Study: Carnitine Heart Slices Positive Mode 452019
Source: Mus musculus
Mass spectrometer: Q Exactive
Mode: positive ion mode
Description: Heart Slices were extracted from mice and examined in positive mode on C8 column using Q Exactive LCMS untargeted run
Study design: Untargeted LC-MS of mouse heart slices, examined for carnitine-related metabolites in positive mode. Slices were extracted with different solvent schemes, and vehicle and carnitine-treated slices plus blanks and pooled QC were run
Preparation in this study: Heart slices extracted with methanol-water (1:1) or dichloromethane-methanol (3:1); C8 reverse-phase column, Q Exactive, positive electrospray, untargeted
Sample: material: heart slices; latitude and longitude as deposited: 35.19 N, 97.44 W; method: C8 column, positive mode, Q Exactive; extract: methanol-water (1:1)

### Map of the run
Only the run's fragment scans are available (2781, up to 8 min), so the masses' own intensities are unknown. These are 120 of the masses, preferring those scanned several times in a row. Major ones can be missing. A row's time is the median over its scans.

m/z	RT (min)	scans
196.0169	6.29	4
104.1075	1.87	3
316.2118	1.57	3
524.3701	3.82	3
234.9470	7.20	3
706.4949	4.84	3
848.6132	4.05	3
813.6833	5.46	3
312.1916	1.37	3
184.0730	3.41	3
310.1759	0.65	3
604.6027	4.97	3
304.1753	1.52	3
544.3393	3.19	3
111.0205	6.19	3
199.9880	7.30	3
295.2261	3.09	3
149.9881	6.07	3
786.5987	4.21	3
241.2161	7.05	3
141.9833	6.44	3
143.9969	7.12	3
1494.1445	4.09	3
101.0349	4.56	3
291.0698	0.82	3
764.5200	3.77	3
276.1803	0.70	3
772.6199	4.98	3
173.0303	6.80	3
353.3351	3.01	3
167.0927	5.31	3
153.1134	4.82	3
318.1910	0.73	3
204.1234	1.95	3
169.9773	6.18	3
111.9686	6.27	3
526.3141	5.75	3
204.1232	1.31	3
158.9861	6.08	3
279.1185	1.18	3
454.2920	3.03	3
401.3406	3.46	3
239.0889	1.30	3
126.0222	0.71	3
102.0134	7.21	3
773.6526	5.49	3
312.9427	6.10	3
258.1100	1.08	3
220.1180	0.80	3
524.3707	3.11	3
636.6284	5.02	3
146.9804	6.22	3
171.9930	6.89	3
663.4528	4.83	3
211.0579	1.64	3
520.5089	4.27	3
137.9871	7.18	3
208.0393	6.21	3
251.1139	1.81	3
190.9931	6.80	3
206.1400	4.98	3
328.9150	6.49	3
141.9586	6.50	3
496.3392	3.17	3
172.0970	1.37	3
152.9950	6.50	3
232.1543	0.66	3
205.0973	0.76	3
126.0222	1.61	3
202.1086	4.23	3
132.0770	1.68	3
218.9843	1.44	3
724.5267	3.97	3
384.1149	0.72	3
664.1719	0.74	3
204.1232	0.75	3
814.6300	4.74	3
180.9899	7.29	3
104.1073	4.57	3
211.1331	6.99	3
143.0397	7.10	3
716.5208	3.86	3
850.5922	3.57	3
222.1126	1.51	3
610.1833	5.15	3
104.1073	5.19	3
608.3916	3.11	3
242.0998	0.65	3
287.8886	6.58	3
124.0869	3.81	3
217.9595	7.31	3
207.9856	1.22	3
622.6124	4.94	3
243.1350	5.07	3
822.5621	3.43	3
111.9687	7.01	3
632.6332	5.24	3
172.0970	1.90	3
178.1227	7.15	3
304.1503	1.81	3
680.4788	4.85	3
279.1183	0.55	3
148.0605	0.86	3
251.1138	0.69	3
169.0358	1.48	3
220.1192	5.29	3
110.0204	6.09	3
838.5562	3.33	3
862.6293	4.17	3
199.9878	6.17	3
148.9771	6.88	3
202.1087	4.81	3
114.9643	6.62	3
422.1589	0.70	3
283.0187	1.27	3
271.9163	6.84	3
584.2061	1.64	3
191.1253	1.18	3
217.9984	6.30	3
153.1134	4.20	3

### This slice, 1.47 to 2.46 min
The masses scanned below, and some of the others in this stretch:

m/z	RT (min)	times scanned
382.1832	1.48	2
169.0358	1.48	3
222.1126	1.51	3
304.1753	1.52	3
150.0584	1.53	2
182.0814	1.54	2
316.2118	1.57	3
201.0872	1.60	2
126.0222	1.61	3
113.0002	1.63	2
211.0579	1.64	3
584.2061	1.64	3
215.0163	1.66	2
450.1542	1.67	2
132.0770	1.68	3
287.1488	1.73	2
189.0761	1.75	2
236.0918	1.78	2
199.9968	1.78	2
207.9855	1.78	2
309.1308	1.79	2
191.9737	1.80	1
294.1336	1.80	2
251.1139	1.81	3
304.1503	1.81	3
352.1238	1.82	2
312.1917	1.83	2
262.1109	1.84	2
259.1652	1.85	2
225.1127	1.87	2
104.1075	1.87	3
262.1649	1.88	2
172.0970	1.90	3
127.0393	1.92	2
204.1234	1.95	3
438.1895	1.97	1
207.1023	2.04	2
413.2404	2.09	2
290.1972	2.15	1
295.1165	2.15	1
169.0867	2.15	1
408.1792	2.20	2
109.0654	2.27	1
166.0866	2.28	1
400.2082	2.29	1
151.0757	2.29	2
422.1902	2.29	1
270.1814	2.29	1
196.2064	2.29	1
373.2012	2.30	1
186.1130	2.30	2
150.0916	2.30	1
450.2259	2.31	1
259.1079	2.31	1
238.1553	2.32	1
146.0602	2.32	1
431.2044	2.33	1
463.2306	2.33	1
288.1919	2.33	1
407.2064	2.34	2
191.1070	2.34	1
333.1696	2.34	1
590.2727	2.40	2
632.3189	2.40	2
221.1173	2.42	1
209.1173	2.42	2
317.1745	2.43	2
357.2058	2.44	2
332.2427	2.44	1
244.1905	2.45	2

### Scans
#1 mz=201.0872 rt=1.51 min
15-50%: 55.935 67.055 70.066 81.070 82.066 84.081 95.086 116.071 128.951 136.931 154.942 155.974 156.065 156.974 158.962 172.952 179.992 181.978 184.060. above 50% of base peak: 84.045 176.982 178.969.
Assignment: Best ion formula, uncertain: C8H13N2O4+. This spectrum alone may not be enough to confirm it. Some main peaks are unassigned, so the spectrum may be mixed.

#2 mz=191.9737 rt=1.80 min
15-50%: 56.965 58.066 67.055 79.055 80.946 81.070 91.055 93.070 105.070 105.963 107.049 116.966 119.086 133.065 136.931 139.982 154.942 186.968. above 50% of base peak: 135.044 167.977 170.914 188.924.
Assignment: No formula scored well. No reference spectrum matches.

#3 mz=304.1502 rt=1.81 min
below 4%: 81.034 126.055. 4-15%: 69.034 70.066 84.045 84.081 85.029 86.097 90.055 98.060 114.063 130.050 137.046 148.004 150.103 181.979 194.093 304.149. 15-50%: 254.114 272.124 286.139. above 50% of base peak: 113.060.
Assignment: Formula only (level 4): C12H21N3O6, [M+H]+.
Annotated peaks: 69.034 C4H5O+ | 70.066 C4H8N+ | 84.045 C4H6NO+ | 84.081 C5H10N+ | 85.029 C4H5O2+ | 86.097 C5H12N+ | 90.055 C3H8NO2+ | 98.060 C5H8NO+ | 113.060 C6H9O2+ loss of C6H13N3O4 | 130.050 C5H8NO3+ loss of C7H14N2O3 | 137.046 C4H9O5+ loss of C8H13N3O | 150.103 C8H12N3+ loss of C4H10O6 | 194.093 C9H12N3O2+ | 254.114 C11H16N3O4+ | 272.124 C11H18N3O5+ loss of CH4O | 304.149 precursor

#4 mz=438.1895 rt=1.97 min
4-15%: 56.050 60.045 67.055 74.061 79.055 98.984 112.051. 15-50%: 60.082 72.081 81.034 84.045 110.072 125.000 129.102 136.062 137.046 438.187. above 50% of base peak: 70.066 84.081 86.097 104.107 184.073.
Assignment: Small ions: 112.051 C4H6N3O+, 110.072 C5H8N3+, 104.107 C5H14NO+, 86.097 C5H12N+, 84.081 C5H10N+, 84.045 C4H6NO+, 81.034 C5H5O+, 79.055 C6H7+, 74.061 C3H8NO+, 72.081 C4H10N+, 70.066 C4H8N+, 67.055 C5H7+, 60.082 C3H10N+, 60.045 C2H6NO+, 56.050 C3H6N+. Possible markers: 110.072 (histidine immonium), 104.107 (choline), 84.081 (lysine or pipecolate immonium). No formula scored well. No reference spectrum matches.

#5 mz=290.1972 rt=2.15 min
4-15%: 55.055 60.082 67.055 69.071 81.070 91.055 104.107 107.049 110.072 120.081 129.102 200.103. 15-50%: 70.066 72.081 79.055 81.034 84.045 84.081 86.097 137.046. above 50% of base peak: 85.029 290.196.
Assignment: [M+H]+ of CAR 7:0;O, C14H27NO5 (rule-based lipid annotation).
Annotated peaks: 55.055 C4H7+ | 60.082 C3H10N+ | 67.055 C5H7+ | 69.071 C5H9+ | 70.066 C4H8N+ | 72.081 C4H10N+ | 79.055 C6H7+ | 81.034 C5H5O+ | 81.070 C6H9+ | 84.045 C4H6NO+ | 84.081 C5H10N+ | 85.029 C4H5O2+ | 86.097 C5H12N+ | 91.055 C7H7+ | 104.107 C5H14NO+ loss of C9H14O4 | 107.049 C7H7O+ | 120.081 C8H10N+ | 137.046 C4H9O5+ loss of C10H19N | 290.196 precursor

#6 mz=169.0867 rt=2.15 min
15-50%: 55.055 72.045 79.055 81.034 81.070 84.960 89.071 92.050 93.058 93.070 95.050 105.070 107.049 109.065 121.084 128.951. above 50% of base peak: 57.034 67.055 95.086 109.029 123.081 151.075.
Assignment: Ion formula C9H13O3+; adduct and structure open.
Annotated peaks: 55.055 C4H7+ loss of C5H6O3 | 57.034 C3H5O+ loss of C6H8O2 | 67.055 C5H7+ loss of C4H6O3 | 79.055 C6H7+ loss of C3H6O3 | 81.034 C5H5O+ loss of C4H8O2 | 81.070 C6H9+ loss of C3H4O3 | 93.070 C7H9+ loss of C2H4O3 | 95.050 C6H7O+ loss of C3H6O2 | 95.086 C7H11+ loss of C2H2O3 | 105.070 C8H9+ loss of CH2O2 + H2O | 107.049 C7H7O+ loss of C2H6O2 | 109.029 C6H5O2+ loss of C3H8O | 109.065 C7H9O+ loss of C2H4O2 | 123.081 C8H11O+ loss of CH2O2 | 151.075 C9H11O2+ loss of H2O

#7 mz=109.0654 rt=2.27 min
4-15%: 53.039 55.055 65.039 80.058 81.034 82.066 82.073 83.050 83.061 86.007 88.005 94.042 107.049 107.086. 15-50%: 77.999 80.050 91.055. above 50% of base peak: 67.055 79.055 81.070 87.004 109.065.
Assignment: Ion formula C7H9O+; adduct and structure open.
Annotated peaks: 53.039 C4H5+ loss of C3H4O | 55.055 C4H7+ loss of C3H2O | 65.039 C5H5+ loss of C2H4O | 67.055 C5H7+ loss of C2H2O | 79.055 C6H7+ loss of CH2O | 81.034 C5H5O+ loss of C2H4 | 81.070 C6H9+ loss of CO | 83.050 C5H7O+ loss of C2H2 | 91.055 C7H7+ loss of H2O | 109.065 precursor
Structure candidates for C7H8O [M+H]+, most likely first: Benzyl alcohol, OCc1ccccc1 7% | 2-propenylfuran, CC=Cc1ccco1 4% | none of these 89%

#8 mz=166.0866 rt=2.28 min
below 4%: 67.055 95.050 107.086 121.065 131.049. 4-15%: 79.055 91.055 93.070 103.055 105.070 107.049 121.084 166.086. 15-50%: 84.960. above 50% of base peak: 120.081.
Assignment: Ion C9H12NO2+, likely [M+H]+ of C9H11NO2; structure open.
Annotated peaks: 79.055 C6H7+ loss of C3H5NO2 | 91.055 C7H7+ loss of C2H5NO2 | 93.070 C7H9+ loss of C2H3NO2 | 103.055 C8H7+ loss of CH5NO2 | 105.070 C8H9+ loss of CH3NO2 | 107.049 C7H7O+ loss of C2H5NO | 120.081 C8H10N+ loss of CH2O2 | 166.086 precursor
Structure candidates for C9H11NO2 [M+H]+, most likely first: Phenylalanine, NC(Cc1ccccc1)C(=O)O 41% | none of these 59%

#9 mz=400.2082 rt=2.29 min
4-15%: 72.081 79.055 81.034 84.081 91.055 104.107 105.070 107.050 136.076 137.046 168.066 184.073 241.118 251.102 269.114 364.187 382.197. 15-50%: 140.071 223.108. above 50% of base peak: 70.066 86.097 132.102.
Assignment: Small ions: 104.107 C5H14NO+, 91.055 C7H7+, 86.097 C5H12N+, 84.081 C5H10N+, 81.034 C5H5O+, 79.055 C6H7+, 72.081 C4H10N+, 70.066 C4H8N+. Possible markers: 70.066 (proline immonium). Formula candidates: C18H30N3O7+ 0.35. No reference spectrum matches.

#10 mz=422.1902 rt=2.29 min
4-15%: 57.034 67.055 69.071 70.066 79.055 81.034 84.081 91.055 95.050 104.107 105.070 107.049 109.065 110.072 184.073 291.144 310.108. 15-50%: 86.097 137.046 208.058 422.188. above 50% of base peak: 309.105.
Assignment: Small ions: 110.072 C5H8N3+, 109.065 C7H9O+, 107.049 C7H7O+, 105.070 C8H9+, 104.107 C5H14NO+, 95.050 C6H7O+, 91.055 C7H7+, 86.097 C5H12N+, 84.081 C5H10N+, 81.034 C5H5O+, 79.055 C6H7+, 70.066 C4H8N+, 69.071 C5H9+, 67.055 C5H7+. No formula scored well. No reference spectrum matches.

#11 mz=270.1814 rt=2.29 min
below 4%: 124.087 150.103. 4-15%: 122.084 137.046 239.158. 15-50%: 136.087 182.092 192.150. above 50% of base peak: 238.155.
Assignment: Small ions: 136.087 C7H10N3+. Formula candidates: C13H24N3O3+ 0.20. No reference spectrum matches.

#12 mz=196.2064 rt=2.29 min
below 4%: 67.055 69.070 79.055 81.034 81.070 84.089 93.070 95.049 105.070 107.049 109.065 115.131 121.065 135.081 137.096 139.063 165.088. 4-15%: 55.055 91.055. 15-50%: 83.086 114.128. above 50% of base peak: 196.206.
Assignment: Ion C13H26N+, likely [M+H]+ of C13H25N; structure open.
Annotated peaks: 55.055 C4H7+ loss of C9H19N | 67.055 C5H7+ loss of C8H19N | 69.070 C5H9+ loss of C8H17N | 79.055 C6H7+ | 81.070 C6H9+ loss of C7H17N | 83.086 C6H11+ loss of C7H15N | 93.070 C7H9+ | 114.128 C7H16N+ loss of C6H10 | 196.206 precursor
Structure candidates for C13H25N [M+H]+, most likely first: N,N-Dicyclohexylmethylamine, CN(C1CCCCC1)C1CCCCC1 15% | none of these 85%

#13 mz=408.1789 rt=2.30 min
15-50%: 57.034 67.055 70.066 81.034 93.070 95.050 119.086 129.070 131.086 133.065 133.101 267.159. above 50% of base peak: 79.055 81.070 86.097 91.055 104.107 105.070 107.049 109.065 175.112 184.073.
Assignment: Small ions: 133.101 C10H13+, 131.086 C10H11+, 129.070 C10H9+, 119.086 C9H11+, 109.065 C7H9O+, 107.049 C7H7O+, 105.070 C8H9+, 104.107 C5H14NO+, 95.050 C6H7O+, 93.070 C7H9+, 91.055 C7H7+, 86.097 C5H12N+, 81.070 C6H9+, 81.034 C5H5O+, 79.055 C6H7+, 70.066 C4H8N+, 67.055 C5H7+, 57.034 C3H5O+. Possible markers: 104.107 (choline), 91.055 (benzyl or tropylium), 70.066 (proline immonium). Formula candidates: C24H26NO5+ 0.49; C16H30N3O7S+ 0.10. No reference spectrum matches.

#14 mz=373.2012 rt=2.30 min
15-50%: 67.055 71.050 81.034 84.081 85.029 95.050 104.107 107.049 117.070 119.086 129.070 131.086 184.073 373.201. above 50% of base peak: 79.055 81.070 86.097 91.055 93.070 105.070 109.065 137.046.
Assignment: Formula candidates: C23H25N4O+ 0.50. Top candidate: [M+H]+ of C23H24N4O. If C23H25N4O+: assigned ions: 137.046 C5H5N4O+, 131.086 C10H11+, 129.070 C10H9+, 119.086 C9H11+, 117.070 C9H9+, 109.065 C7H9O+, 107.049 C7H7O+, 105.070 C8H9+, 104.107 C5H14NO+, 95.050 C6H7O+, 93.070 C7H9+, 91.055 C7H7+, 86.097 C5H12N+, 84.081 C5H10N+, 81.070 C6H9+, 81.034 C5H5O+, 79.055 C6H7+, 71.050 C4H7O+, 67.055 C5H7+. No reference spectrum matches.

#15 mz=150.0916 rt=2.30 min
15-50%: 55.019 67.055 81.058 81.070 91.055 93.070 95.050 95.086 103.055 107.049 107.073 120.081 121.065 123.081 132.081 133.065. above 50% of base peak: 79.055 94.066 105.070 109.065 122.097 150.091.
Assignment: Ion formula C9H12NO+; adduct and structure open.
Annotated peaks: 55.019 C3H3O+ loss of C6H9N | 67.055 C5H7+ loss of C4H5NO | 79.055 C6H7+ loss of C3H5NO | 81.070 C6H9+ loss of C3H3NO | 91.055 C7H7+ loss of C2H5NO | 93.070 C7H9+ loss of C2H3NO | 94.066 C6H8N+ loss of C3H4O | 95.050 C6H7O+ loss of C3H5N | 95.086 C7H11+ loss of C2HNO | 103.055 C8H7+ loss of CH5NO | 105.070 C8H9+ loss of CH3NO | 107.049 C7H7O+ loss of C2H5N | 107.073 C7H9N+• | 109.065 C7H9O+ loss of C2H3N | 120.081 C8H10N+ loss of CH2O | 121.065 C8H9O+ loss of CH3N | 122.097 C8H12N+ loss of CO | 123.081 C8H11O+ loss of HCN | 132.081 C9H10N+ loss of H2O | 133.065 C9H9O+ loss of NH3 | 150.091 precursor

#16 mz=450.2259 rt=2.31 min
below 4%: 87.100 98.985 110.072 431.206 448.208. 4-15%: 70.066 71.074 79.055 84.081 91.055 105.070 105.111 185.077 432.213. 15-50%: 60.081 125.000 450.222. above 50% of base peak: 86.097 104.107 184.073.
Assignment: Small ions: 104.107 C5H14NO+, 91.055 C7H7+, 86.097 C5H12N+, 70.066 C4H8N+, 60.081 C3H10N+. Possible markers: 104.107 (choline). No formula scored well. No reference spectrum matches.

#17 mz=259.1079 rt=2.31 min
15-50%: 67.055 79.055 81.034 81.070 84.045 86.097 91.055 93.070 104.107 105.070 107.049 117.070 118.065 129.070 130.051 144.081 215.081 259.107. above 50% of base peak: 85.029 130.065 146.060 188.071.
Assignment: Mass differences fit C5H7NO3 to 130.065. Formula candidates: C14H15N2O3+ 0.57. Top candidate: [M+H]+ of C14H14N2O3. If C14H15N2O3+: assigned product ions: 215.081 C12H11N2O2+, 188.071 C11H10NO2+, 146.060 C9H8NO+, 144.081 C10H10N+, 130.065 C9H8N+, 130.051 C5H8NO3+, 129.070 C10H9+, 118.065 C8H8N+, 117.070 C9H9+, 107.049 C7H7O+, 105.070 C8H9+, 93.070 C7H9+, 91.055 C7H7+, 85.029 C4H5O2+, 84.045 C4H6NO+, 81.070 C6H9+, 81.034 C5H5O+, 79.055 C6H7+, 67.055 C5H7+. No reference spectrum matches.

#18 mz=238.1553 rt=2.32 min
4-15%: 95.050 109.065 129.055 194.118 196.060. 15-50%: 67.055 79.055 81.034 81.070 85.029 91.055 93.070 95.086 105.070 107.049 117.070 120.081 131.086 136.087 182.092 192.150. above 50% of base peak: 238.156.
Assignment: Mass differences fit CH2O2 to 192.150. Small ions: 136.087 C7H10N3+, 131.086 C10H11+, 120.081 C8H10N+, 117.070 C9H9+, 105.070 C8H9+, 95.086 C7H11+, 95.050 C6H7O+, 93.070 C7H9+, 91.055 C7H7+, 85.029 C4H5O2+, 81.070 C6H9+, 81.034 C5H5O+, 79.055 C6H7+, 67.055 C5H7+. Possible markers: 120.081 (phenylalanine immonium), 91.055 (benzyl or tropylium). Formula candidates: C12H20N3O2+ 0.49. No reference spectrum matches.

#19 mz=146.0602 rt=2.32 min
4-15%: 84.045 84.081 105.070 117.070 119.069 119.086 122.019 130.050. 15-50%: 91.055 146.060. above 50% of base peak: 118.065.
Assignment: Ion formula C9H8NO+; adduct and structure open. Likely class: Indoles and derivatives. This scan alone may not settle the call.
Annotated peaks: 91.055 C7H7+ loss of C2HNO | 118.065 C8H8N+ loss of CO | 146.060 precursor

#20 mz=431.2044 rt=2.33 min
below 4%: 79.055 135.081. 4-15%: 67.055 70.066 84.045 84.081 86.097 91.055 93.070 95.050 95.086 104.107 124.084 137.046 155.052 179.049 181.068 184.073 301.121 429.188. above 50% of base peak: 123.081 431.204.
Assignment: Small ions: 95.086 C7H11+, 93.070 C7H9+, 86.097 C5H12N+, 84.045 C4H6NO+, 70.066 C4H8N+, 67.055 C5H7+. No formula scored well. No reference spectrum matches.

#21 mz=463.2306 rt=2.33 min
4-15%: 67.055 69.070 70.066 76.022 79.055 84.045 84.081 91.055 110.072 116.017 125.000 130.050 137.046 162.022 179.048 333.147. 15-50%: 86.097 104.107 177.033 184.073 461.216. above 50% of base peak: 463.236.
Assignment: Small ions: 130.050 C5H8NO3+, 104.107 C5H14NO+, 91.055 C7H7+, 86.097 C5H12N+, 84.081 C5H10N+, 84.045 C4H6NO+, 79.055 C6H7+, 70.066 C4H8N+, 69.070 C5H9+, 67.055 C5H7+. Possible markers: 104.107 (choline), 91.055 (benzyl or tropylium), 84.081 (lysine or pipecolate immonium). No formula scored well. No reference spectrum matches.

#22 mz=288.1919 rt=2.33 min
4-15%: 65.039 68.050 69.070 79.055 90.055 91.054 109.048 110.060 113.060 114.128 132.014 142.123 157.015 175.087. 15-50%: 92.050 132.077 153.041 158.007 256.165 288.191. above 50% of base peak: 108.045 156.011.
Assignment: Small ions: 114.128 C7H16N+, 110.060 C6H8NO+, 108.045 C6H6NO+, 92.050 C6H6N+, 90.055 C3H8NO2+, 69.070 C5H9+, 68.050 C4H6N+, 65.039 C5H5+. No formula scored well. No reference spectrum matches.

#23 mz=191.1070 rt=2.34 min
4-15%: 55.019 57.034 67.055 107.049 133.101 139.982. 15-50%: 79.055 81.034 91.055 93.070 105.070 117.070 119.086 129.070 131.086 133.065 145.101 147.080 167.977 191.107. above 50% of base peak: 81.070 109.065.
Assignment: Ion formula C12H15O2+; adduct and structure open.
Annotated peaks: 55.019 C3H3O+ loss of C9H12O | 57.034 C3H5O+ loss of C9H10O | 67.055 C5H7+ loss of C7H8O2 | 79.055 C6H7+ loss of C6H8O2 | 81.034 C5H5O+ loss of C7H10O | 81.070 C6H9+ loss of C6H6O2 | 91.055 C7H7+ loss of C5H8O2 | 93.070 C7H9+ loss of C5H6O2 | 105.070 C8H9+ loss of C4H6O2 | 107.049 C7H7O+ loss of C5H8O | 109.065 C7H9O+ loss of C5H6O | 117.070 C9H9+ loss of C3H6O2 | 119.086 C9H11+ loss of C3H4O2 | 129.070 C10H9+ loss of C2H6O2 | 131.086 C10H11+ loss of C2H4O2 | 133.065 C9H9O+ loss of C3H6O | 133.101 C10H13+ loss of C2H2O2 | 145.101 C11H13+ loss of CH2O2 | 147.080 C10H11O+ loss of C2H4O | 191.107 precursor
Structure candidates for C12H14O2 [M+H]+, most likely first: Ligustilide, CCCC=C1OC(=O)C2=C1CCC=C2 19% | none of these 81%

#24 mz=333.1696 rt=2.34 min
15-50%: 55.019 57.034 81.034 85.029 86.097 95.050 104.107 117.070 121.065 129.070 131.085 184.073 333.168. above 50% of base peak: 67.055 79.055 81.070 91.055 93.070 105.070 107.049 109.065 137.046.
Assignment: Small ions: 131.085 C10H11+, 129.070 C10H9+, 117.070 C9H9+, 107.049 C7H7O+, 105.070 C8H9+, 104.107 C5H14NO+, 95.050 C6H7O+, 93.070 C7H9+, 91.055 C7H7+, 86.097 C5H12N+, 85.029 C4H5O2+, 81.070 C6H9+, 81.034 C5H5O+, 79.055 C6H7+, 67.055 C5H7+, 57.034 C3H5O+, 55.019 C3H3O+. Possible markers: 104.107 (choline), 91.055 (benzyl or tropylium). No formula scored well. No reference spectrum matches.

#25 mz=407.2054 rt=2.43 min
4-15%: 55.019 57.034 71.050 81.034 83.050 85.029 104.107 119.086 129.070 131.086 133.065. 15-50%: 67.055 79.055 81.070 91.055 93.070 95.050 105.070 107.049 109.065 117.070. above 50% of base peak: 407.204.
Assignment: Small ions: 131.086 C10H11+, 129.070 C10H9+, 119.086 C9H11+, 117.070 C9H9+, 109.065 C7H9O+, 107.049 C7H7O+, 105.070 C8H9+, 104.107 C5H14NO+, 95.050 C6H7O+, 93.070 C7H9+, 91.055 C7H7+, 85.029 C4H5O2+, 83.050 C5H7O+, 81.070 C6H9+, 81.034 C5H5O+, 79.055 C6H7+, 71.050 C4H7O+, 67.055 C5H7+, 57.034 C3H5O+, 55.019 C3H3O+. Possible markers: 104.107 (choline), 91.055 (benzyl or tropylium). No formula scored well. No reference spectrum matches.

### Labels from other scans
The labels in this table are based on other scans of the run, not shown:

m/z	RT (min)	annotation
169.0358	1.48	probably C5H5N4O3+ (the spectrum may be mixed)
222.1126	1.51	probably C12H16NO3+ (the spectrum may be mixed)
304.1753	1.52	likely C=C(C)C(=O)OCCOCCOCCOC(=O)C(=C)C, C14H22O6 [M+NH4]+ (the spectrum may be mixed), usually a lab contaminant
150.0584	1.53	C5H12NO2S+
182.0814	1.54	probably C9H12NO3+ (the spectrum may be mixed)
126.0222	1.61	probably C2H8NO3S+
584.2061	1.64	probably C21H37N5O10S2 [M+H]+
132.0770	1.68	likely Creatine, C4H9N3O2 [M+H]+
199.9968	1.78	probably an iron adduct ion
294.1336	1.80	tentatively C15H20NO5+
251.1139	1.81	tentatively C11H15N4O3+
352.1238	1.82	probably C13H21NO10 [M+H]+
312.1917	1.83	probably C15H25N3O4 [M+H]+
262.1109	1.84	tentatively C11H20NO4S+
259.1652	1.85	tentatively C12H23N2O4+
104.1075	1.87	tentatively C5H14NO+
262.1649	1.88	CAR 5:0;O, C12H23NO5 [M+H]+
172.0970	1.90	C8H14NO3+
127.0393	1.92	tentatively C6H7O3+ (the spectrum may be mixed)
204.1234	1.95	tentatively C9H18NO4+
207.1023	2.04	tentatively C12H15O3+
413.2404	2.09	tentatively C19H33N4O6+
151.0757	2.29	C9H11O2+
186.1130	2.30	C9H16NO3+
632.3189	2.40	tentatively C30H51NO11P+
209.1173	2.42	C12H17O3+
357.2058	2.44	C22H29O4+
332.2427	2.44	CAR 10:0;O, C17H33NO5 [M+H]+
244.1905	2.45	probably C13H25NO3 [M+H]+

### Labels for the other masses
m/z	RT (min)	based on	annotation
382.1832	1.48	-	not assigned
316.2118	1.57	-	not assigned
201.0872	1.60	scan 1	tentatively C8H13N2O4+ (the spectrum may be mixed)
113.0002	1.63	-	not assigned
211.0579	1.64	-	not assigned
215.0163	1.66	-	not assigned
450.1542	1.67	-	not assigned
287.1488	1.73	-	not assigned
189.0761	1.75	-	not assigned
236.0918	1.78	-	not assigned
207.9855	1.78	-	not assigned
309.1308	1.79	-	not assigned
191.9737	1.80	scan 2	not assigned
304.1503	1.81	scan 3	probably C12H21N3O6 [M+H]+
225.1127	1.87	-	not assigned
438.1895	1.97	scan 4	not assigned
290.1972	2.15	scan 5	CAR 7:0;O, C14H27NO5 [M+H]+
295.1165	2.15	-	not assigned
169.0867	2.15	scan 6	C9H13O3+
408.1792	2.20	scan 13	not assigned
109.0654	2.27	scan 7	C7H9O+
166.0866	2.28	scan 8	probably C9H11NO2 [M+H]+
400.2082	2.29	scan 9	not assigned
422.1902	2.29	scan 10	not assigned
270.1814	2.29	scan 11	not assigned
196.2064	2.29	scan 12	probably C13H25N [M+H]+
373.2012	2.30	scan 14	not assigned
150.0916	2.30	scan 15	C9H12NO+
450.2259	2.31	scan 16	not assigned
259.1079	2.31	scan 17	not assigned
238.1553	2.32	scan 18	not assigned
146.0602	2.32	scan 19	probably C9H8NO+
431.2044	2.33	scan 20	not assigned
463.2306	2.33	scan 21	not assigned
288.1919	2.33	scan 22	not assigned
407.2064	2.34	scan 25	not assigned
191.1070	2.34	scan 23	C12H15O2+
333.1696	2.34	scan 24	not assigned
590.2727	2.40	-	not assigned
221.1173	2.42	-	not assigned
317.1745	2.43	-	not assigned